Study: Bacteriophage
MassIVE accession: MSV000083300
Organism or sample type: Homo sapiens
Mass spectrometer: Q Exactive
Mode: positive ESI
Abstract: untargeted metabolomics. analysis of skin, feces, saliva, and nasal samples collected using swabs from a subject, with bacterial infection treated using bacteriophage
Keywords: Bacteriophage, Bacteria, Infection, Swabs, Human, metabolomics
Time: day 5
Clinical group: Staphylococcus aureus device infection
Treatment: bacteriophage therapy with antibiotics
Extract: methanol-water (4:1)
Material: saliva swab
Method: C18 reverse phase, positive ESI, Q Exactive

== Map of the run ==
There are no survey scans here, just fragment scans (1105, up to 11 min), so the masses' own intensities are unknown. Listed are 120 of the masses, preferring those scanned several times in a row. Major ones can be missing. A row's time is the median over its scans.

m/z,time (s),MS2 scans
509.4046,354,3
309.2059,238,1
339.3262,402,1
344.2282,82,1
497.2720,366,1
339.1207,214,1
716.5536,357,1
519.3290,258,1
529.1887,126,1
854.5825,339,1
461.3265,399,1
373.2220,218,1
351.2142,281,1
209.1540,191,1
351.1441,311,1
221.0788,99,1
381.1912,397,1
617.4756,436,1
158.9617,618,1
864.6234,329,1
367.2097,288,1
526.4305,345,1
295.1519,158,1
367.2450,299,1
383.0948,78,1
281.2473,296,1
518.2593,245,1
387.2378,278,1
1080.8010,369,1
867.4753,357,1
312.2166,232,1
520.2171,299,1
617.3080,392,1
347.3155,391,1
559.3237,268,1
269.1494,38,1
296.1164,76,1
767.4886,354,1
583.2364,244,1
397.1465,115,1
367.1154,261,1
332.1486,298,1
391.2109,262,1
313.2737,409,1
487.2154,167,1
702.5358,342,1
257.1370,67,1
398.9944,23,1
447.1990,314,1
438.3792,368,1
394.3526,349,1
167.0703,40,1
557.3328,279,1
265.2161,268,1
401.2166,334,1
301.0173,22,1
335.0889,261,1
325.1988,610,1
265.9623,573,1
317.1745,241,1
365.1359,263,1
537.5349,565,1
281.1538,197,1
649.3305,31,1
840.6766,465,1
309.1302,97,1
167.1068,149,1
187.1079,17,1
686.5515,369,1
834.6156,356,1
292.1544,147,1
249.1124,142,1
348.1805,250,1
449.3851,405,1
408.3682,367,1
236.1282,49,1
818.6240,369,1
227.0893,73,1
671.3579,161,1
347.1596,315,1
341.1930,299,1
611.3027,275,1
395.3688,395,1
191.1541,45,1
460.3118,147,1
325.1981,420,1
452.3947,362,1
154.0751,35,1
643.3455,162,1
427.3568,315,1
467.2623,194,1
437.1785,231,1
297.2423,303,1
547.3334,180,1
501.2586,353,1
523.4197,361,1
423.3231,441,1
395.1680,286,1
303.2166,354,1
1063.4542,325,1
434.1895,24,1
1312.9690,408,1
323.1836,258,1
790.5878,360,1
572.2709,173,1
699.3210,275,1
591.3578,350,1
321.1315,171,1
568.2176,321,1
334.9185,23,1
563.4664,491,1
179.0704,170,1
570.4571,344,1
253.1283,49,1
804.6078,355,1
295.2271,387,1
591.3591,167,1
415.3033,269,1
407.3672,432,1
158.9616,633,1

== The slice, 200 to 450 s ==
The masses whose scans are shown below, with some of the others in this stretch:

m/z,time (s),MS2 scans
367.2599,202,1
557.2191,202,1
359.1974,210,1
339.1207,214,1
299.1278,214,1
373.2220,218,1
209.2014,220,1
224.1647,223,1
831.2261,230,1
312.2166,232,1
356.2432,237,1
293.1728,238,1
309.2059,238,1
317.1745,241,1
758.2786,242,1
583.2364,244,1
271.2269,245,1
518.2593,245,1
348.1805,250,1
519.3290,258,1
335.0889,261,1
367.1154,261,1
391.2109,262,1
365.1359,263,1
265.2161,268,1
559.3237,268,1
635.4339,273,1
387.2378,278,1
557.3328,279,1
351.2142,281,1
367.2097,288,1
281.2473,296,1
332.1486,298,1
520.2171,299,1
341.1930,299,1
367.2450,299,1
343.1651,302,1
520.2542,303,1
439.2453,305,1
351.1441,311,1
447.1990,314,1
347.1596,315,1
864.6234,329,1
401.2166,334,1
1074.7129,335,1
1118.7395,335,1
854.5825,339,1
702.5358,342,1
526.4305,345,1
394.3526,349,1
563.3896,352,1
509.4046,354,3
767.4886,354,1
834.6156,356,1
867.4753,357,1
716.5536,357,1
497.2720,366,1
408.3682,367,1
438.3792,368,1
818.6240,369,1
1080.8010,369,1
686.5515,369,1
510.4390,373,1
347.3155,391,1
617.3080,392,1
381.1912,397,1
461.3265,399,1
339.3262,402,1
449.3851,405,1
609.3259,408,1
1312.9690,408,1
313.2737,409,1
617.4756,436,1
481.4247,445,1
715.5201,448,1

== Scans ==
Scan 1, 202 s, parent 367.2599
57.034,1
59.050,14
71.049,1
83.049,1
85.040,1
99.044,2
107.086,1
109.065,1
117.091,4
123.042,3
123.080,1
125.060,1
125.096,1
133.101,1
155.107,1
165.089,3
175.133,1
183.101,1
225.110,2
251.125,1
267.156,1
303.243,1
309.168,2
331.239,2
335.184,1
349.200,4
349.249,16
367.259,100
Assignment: Precursor loses H2O to 349.249, 2 H2O to 331.239. Assigned product ions: 349.249 C20H33N2O3+, 331.239 C20H31N2O2+, 175.133 C9H19O3+, 117.091 C6H13O2+, 99.044 C5H7O2+, 59.050 C3H7O+. Best ion formula, uncertain: C20H35N2O4+.
Possible structures for C20H34N2O4 [M+H]+ (probability):
- CCCCCCC1CCC2(NC(=O)NC2=O)C1CCCCCCC(=O)O 0.32
- none of these 0.68

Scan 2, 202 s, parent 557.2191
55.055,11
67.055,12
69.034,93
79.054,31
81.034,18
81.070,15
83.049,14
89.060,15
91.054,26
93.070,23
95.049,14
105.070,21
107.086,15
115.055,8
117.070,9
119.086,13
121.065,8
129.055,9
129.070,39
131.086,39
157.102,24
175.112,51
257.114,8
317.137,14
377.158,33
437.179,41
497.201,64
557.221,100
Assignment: Low-mass fragments fit 131.086 C10H11+, 129.070 C10H9+, 91.054 C7H7+, 79.054 C6H7+, 69.034 C4H5O+. Commonly read as 91.054 (benzyl or tropylium), though other structures fit. Ranked ion formulas (unconfirmed): C24H38NaO13+ 0.24. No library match.

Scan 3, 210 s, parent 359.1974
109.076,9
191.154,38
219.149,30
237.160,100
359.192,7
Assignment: Low-mass fragments fit 109.076 C6H9N2+. Ranked ion formulas (unconfirmed): C20H27N2O4+ 0.43. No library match.

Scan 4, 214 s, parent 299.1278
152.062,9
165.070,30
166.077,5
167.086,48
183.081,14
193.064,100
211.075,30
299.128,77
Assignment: Peaks explained: 193.064 C14H9O+, 167.086 C13H11+. Likely formula C18H18O4 ([M+H]+, ion C18H19O4+).

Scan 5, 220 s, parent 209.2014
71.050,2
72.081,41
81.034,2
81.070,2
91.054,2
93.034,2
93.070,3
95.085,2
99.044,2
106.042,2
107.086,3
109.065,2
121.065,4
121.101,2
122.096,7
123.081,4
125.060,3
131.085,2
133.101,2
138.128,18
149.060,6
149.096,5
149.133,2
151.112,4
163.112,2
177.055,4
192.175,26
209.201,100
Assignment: Peaks explained: 192.175 C13H22N+, 72.081 C4H10N+. Likely formula C13H24N2 ([M+H]+, ion C13H25N2+).

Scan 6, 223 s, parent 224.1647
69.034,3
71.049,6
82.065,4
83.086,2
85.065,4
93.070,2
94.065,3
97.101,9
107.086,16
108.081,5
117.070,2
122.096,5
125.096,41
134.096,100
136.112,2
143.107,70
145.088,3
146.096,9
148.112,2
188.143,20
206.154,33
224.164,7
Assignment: The ion is C13H22NO2+.

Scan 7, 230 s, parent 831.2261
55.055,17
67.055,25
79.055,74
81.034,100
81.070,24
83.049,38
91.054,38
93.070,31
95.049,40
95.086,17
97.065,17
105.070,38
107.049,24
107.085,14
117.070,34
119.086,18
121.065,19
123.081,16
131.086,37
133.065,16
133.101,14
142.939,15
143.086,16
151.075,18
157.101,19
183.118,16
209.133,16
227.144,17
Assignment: Low-mass fragments fit 105.070 C8H9+, 95.049 C6H7O+, 83.049 C5H7O+, 81.034 C5H5O+, 79.055 C6H7+. No confident formula. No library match.

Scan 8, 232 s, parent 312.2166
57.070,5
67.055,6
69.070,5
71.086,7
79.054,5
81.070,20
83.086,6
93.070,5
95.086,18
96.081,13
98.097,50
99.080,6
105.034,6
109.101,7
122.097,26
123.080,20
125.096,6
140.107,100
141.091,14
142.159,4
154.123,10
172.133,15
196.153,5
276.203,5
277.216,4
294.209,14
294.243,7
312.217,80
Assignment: Fragments: 140.107 C8H14NO+, 123.080 C8H11O+, 122.097 C8H12N+, 98.097 C6H12N+, 95.086 C7H11+, 81.070 C6H9+. The ion is C17H30NO4+.

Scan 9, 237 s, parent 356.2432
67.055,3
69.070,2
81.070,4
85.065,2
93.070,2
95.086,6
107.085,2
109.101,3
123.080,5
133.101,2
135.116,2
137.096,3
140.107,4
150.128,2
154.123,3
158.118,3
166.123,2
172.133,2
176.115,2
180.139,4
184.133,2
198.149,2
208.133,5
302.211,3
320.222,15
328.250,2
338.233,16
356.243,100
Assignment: Fragment formulas: 338.233 C19H32NO4+, 320.222 C19H30NO3+, 95.086 C7H11+. The ion is C19H34NO5+.

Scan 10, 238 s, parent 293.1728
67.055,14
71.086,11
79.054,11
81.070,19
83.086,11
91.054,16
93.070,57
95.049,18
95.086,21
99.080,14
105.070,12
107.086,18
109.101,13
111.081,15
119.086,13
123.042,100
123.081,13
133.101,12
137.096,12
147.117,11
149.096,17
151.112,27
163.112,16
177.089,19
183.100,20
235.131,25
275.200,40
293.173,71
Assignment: The ion is C15H26NaO4+. May be an in-source fragment.

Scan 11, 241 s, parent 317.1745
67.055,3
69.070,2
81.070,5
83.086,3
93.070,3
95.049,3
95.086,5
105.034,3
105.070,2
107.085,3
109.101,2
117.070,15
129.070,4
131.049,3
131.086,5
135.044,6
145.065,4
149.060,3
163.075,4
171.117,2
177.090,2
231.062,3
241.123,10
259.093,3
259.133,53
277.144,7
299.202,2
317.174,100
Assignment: Peaks explained: 277.144 C16H21O4+, 259.133 C16H19O3+, 241.123 C16H17O2+, 135.044 C8H7O2+, 117.070 C9H9+, 95.086 C7H11+. Level 4: C19H25O4+.

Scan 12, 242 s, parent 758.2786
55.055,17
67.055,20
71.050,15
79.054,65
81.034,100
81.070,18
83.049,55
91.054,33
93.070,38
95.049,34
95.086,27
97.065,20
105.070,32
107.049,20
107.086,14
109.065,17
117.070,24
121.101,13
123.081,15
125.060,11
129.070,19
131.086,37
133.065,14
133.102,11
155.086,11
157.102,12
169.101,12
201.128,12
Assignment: Low-mass fragments fit 131.086 C10H11+, 93.070 C7H9+, 83.049 C5H7O+, 81.034 C5H5O+, 79.054 C6H7+. Ranked ion formulas (unconfirmed): C34H49NO16P+ 0.14. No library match.

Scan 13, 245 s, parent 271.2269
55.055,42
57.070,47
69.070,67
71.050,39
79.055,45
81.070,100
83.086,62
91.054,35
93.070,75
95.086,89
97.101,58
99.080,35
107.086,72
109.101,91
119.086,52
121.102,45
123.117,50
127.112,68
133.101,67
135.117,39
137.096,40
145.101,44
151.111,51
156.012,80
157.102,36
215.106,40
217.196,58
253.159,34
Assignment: Fragments: 109.101 C8H13+, 95.086 C7H11+, 81.070 C6H9+. Likely formula C16H30O3 ([M+H]+, ion C16H31O3+).

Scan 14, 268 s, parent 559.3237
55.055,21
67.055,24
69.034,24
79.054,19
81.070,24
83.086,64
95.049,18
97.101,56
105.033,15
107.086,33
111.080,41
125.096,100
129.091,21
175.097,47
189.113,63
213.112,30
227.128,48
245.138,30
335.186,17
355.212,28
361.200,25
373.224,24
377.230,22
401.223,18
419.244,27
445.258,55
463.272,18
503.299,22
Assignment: Low-mass fragments fit 125.096 C8H13O+, 111.080 C7H11O+, 107.086 C8H11+, 97.101 C7H13+, 83.086 C6H11+. Ranked ion formulas (unconfirmed): C27H47N2O10+ 0.11. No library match.

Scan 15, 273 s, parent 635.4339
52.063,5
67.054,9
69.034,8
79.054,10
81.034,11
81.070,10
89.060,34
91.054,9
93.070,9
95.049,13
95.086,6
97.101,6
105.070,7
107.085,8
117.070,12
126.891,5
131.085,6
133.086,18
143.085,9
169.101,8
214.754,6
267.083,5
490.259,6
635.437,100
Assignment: Likely formula C31H64O11 ([M+Na]+, ion C31H64NaO11+). This ion alone may not settle the call.

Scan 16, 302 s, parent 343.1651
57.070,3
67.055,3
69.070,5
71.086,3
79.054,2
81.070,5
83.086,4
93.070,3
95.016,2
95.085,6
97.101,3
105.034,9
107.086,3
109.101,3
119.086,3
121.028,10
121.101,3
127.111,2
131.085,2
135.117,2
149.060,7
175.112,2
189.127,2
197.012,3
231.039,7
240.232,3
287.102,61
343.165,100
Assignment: Precursor loses C4H8 to 287.102. Best ion formula, uncertain: C19H23N2O4+. This spectrum alone may not be enough to confirm it.

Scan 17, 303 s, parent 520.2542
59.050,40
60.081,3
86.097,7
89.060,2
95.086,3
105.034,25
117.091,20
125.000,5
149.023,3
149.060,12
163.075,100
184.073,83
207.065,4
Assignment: Ranked ion formulas (unconfirmed): C27H38NO9+ 0.87. If C27H38NO9+: assigned ions: 207.065 C11H11O4+, 163.075 C10H11O2+, 149.060 C9H9O2+, 117.091 C6H13O2+, 105.034 C7H5O+, 59.050 C3H7O+. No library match.

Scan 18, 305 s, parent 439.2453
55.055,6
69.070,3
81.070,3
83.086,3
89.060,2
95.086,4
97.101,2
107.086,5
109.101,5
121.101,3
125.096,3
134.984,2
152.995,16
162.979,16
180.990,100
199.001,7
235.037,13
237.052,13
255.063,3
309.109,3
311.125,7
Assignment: Fragment formulas: 237.052 C8H14O6P+, 235.037 C8H12O6P+, 199.001 C4H8O7P+, 180.990 C4H6O6P+, 162.979 C4H4O5P+, 152.995 C3H6O5P+. Likely formula C20H39O8P ([M+H]+, ion C20H40O8P+).
Possible structures for C20H39O8P [M+H]+ (probability):
- CCCCOC(=O)C(CC(=O)OCCCCO)P(=O)(OCCCC)OCCCC (in silico) 0.12
- CCCCOC(=O)C(CC(=O)OCC(O)CC)P(=O)(OCCCC)OCCCC (in silico) 0.03
- none of these 0.85

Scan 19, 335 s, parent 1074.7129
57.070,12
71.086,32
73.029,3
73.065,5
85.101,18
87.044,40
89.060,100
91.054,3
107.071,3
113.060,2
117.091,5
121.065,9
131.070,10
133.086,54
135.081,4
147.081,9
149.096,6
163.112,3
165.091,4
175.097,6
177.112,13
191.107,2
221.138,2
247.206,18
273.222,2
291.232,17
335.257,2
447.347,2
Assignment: Low-mass fragments fit 133.086 C6H13O3+, 89.060 C4H9O2+, 87.044 C4H7O2+, 85.101 C6H13+, 71.086 C5H11+. Commonly read as 133.086 (polyethylene glycol unit), 89.060 (polyethylene glycol unit), though other structures fit. No confident formula. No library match.

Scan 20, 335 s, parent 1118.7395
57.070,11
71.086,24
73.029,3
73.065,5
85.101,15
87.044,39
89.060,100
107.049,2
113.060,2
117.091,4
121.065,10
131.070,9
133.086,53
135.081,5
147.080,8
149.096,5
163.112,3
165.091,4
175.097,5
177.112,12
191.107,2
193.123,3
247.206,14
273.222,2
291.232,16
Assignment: Low-mass fragments fit 133.086 C6H13O3+, 89.060 C4H9O2+, 87.044 C4H7O2+, 85.101 C6H13+, 71.086 C5H11+. Commonly read as 133.086 (polyethylene glycol unit), 89.060 (polyethylene glycol unit), though other structures fit. No confident formula. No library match.

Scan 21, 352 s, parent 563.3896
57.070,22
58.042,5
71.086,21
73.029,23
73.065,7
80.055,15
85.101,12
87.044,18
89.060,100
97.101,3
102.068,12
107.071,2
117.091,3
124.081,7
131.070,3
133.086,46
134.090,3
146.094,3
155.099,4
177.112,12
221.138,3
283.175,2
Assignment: Low-mass fragments fit 133.086 C6H13O3+, 89.060 C4H9O2+, 73.029 C3H5O2+, 71.086 C5H11+, 57.070 C4H9+. Commonly read as 133.086 (polyethylene glycol unit), 89.060 (polyethylene glycol unit), though other structures fit. Ranked ion formulas (unconfirmed): C28H55N2O9+ 0.24. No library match.

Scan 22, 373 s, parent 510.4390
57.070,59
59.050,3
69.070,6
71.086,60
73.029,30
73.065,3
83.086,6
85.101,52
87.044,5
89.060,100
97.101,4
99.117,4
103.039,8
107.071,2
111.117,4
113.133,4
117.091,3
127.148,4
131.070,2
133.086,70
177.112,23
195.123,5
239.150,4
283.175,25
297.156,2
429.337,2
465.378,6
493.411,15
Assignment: Fragments: 493.411 C27H57O7+, 283.175 C12H27O7+, 85.101 C6H13+, 73.029 C3H5O2+, 71.086 C5H11+, 57.070 C4H9+. Tentatively CCCCCCCCCCCCCCCOCCOCCOCCOCCOCCOCCO or a related isomer (C27H56O7, [M+NH4]+). Class: Organooxygen compounds.

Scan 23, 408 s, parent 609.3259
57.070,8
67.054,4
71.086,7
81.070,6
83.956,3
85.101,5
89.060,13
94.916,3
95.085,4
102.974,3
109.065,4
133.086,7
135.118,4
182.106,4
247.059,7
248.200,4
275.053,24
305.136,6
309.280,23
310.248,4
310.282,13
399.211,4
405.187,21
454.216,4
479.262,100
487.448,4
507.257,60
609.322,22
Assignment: Fragments: 507.257 C25H40NaO9+, 479.262 C24H40NaO8+. Best ion formula, uncertain: C30H50NaO11+.

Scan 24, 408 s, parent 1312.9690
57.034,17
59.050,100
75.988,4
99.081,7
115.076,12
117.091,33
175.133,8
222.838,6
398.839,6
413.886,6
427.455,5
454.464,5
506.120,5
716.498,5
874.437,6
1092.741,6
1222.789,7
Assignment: Assigned ions: 117.091 C6H13O2+, 59.050 C3H7O+, 57.034 C3H5O+. Best ion formula, uncertain: C66H138NO23+.
Possible structures for C66H134O23 [M+NH4]+ (probability):
- CC(O)COC(C)COC(C)COC(C)COC(C)COC(C)COC(C)COC(C)COC(C)COC(C)COC(C)COC(C)COC(C)COC(C)COC(C)COC(C)COC(C)COC(C)COC(C)COC(C)COC(C)COC(C)CO 0.18
- none of these 0.82

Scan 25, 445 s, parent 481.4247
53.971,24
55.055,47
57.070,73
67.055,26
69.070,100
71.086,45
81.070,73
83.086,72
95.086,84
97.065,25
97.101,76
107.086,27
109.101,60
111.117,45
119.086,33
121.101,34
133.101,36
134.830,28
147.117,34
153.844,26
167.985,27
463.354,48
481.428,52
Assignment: Ranked ion formulas (unconfirmed): C30H57O4+ 0.84. If right, neutral C30H56O4, [M+H]+. If C30H57O4+: fragment formulas: 97.101 C7H13+, 95.086 C7H11+, 69.070 C5H9+, 57.070 C4H9+. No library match. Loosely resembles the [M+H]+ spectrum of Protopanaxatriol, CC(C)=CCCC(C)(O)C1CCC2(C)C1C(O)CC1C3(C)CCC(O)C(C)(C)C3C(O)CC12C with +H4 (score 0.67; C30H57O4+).

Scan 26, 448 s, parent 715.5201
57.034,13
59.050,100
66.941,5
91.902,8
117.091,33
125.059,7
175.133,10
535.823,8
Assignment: Assigned product ions: 175.133 C9H19O3+, 117.091 C6H13O2+, 59.050 C3H7O+, 57.034 C3H5O+. Likely PPG (12), CC(O)COC(C)COC(C)COC(C)COC(C)COC(C)COC(C)COC(C)COC(C)COC(C)COC(C)COC(C)CO or a close isomer (C36H74O13, [M+H]+). Class: Organooxygen compounds.
Possible structures for C36H74O13 [M+H]+ (probability):
- PPG (12), CC(O)COC(C)COC(C)COC(C)COC(C)COC(C)COC(C)COC(C)COC(C)COC(C)COC(C)COC(C)CO 0.43
- none of these 0.57

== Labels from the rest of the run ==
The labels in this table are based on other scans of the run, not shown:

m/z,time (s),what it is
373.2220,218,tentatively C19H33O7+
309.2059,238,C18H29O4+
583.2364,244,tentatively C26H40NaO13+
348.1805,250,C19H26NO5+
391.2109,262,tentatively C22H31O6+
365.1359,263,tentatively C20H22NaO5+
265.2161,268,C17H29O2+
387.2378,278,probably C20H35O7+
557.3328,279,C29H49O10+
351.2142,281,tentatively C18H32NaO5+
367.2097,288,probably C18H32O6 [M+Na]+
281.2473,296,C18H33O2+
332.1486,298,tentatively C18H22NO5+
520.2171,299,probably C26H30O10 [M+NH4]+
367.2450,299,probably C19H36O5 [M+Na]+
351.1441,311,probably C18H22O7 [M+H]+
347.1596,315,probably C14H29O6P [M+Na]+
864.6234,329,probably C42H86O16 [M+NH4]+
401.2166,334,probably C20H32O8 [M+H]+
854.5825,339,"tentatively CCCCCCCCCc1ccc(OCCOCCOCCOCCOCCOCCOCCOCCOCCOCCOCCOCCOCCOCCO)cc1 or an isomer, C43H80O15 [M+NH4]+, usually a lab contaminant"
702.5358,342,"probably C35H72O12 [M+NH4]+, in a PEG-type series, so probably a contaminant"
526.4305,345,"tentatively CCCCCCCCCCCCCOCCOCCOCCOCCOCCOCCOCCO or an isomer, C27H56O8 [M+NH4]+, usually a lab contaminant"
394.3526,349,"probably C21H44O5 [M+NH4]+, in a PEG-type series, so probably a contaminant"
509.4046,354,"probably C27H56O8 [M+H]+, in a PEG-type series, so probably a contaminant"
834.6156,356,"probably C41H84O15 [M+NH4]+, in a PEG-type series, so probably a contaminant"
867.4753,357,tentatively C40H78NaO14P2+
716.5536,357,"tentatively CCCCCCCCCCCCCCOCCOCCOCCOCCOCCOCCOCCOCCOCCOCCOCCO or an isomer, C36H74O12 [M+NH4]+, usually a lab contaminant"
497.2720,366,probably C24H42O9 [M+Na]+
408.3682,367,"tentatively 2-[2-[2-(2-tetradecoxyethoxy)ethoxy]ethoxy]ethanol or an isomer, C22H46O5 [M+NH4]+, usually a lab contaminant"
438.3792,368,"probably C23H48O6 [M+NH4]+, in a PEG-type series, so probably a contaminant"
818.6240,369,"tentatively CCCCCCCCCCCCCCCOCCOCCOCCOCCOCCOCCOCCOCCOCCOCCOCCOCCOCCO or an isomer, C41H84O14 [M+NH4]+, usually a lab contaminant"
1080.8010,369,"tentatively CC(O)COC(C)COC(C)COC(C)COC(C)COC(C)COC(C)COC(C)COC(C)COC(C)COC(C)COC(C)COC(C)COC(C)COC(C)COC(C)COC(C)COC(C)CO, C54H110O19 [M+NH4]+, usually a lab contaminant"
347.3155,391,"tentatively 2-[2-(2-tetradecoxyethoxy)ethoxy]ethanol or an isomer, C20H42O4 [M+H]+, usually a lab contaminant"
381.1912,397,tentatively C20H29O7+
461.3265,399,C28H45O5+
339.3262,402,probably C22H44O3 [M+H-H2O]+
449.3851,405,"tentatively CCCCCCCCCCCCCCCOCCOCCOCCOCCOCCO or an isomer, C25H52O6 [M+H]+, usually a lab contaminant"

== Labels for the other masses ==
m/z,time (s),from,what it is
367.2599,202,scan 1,tentatively C20H35N2O4+
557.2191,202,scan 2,no label
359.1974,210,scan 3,no label
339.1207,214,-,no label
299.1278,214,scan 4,probably C18H18O4 [M+H]+
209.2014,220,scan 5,probably C13H24N2 [M+H]+
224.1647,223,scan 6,C13H22NO2+
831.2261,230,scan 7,no label
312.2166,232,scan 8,C17H30NO4+
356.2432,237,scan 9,C19H34NO5+
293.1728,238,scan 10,probably C15H26NaO4+
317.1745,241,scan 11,C19H25O4+
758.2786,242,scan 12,no label
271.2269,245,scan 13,probably C16H30O3 [M+H]+
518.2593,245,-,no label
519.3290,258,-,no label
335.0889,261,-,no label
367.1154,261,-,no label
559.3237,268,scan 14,no label
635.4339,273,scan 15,probably C31H64O11 [M+Na]+
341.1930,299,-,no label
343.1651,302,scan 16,tentatively C19H23N2O4+
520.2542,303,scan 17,no label
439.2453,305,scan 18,probably C20H39O8P [M+H]+
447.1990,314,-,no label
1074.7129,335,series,"likely a PEG-type polymer or detergent, in a series 44.026 Da apart in neutral mass"
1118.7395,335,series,"likely a PEG-type polymer or detergent, in a series 44.026 Da apart in neutral mass"
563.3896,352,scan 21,no label
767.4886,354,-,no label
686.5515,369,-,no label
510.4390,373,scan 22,"tentatively CCCCCCCCCCCCCCCOCCOCCOCCOCCOCCOCCO or an isomer, C27H56O7 [M+NH4]+, usually a lab contaminant"
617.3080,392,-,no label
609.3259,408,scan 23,tentatively C30H50NaO11+
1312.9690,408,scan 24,tentatively C66H138NO23+
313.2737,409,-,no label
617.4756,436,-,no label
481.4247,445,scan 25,no label
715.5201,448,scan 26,"likely PPG (12) or an isomer, C36H74O13 [M+H]+, usually a lab contaminant"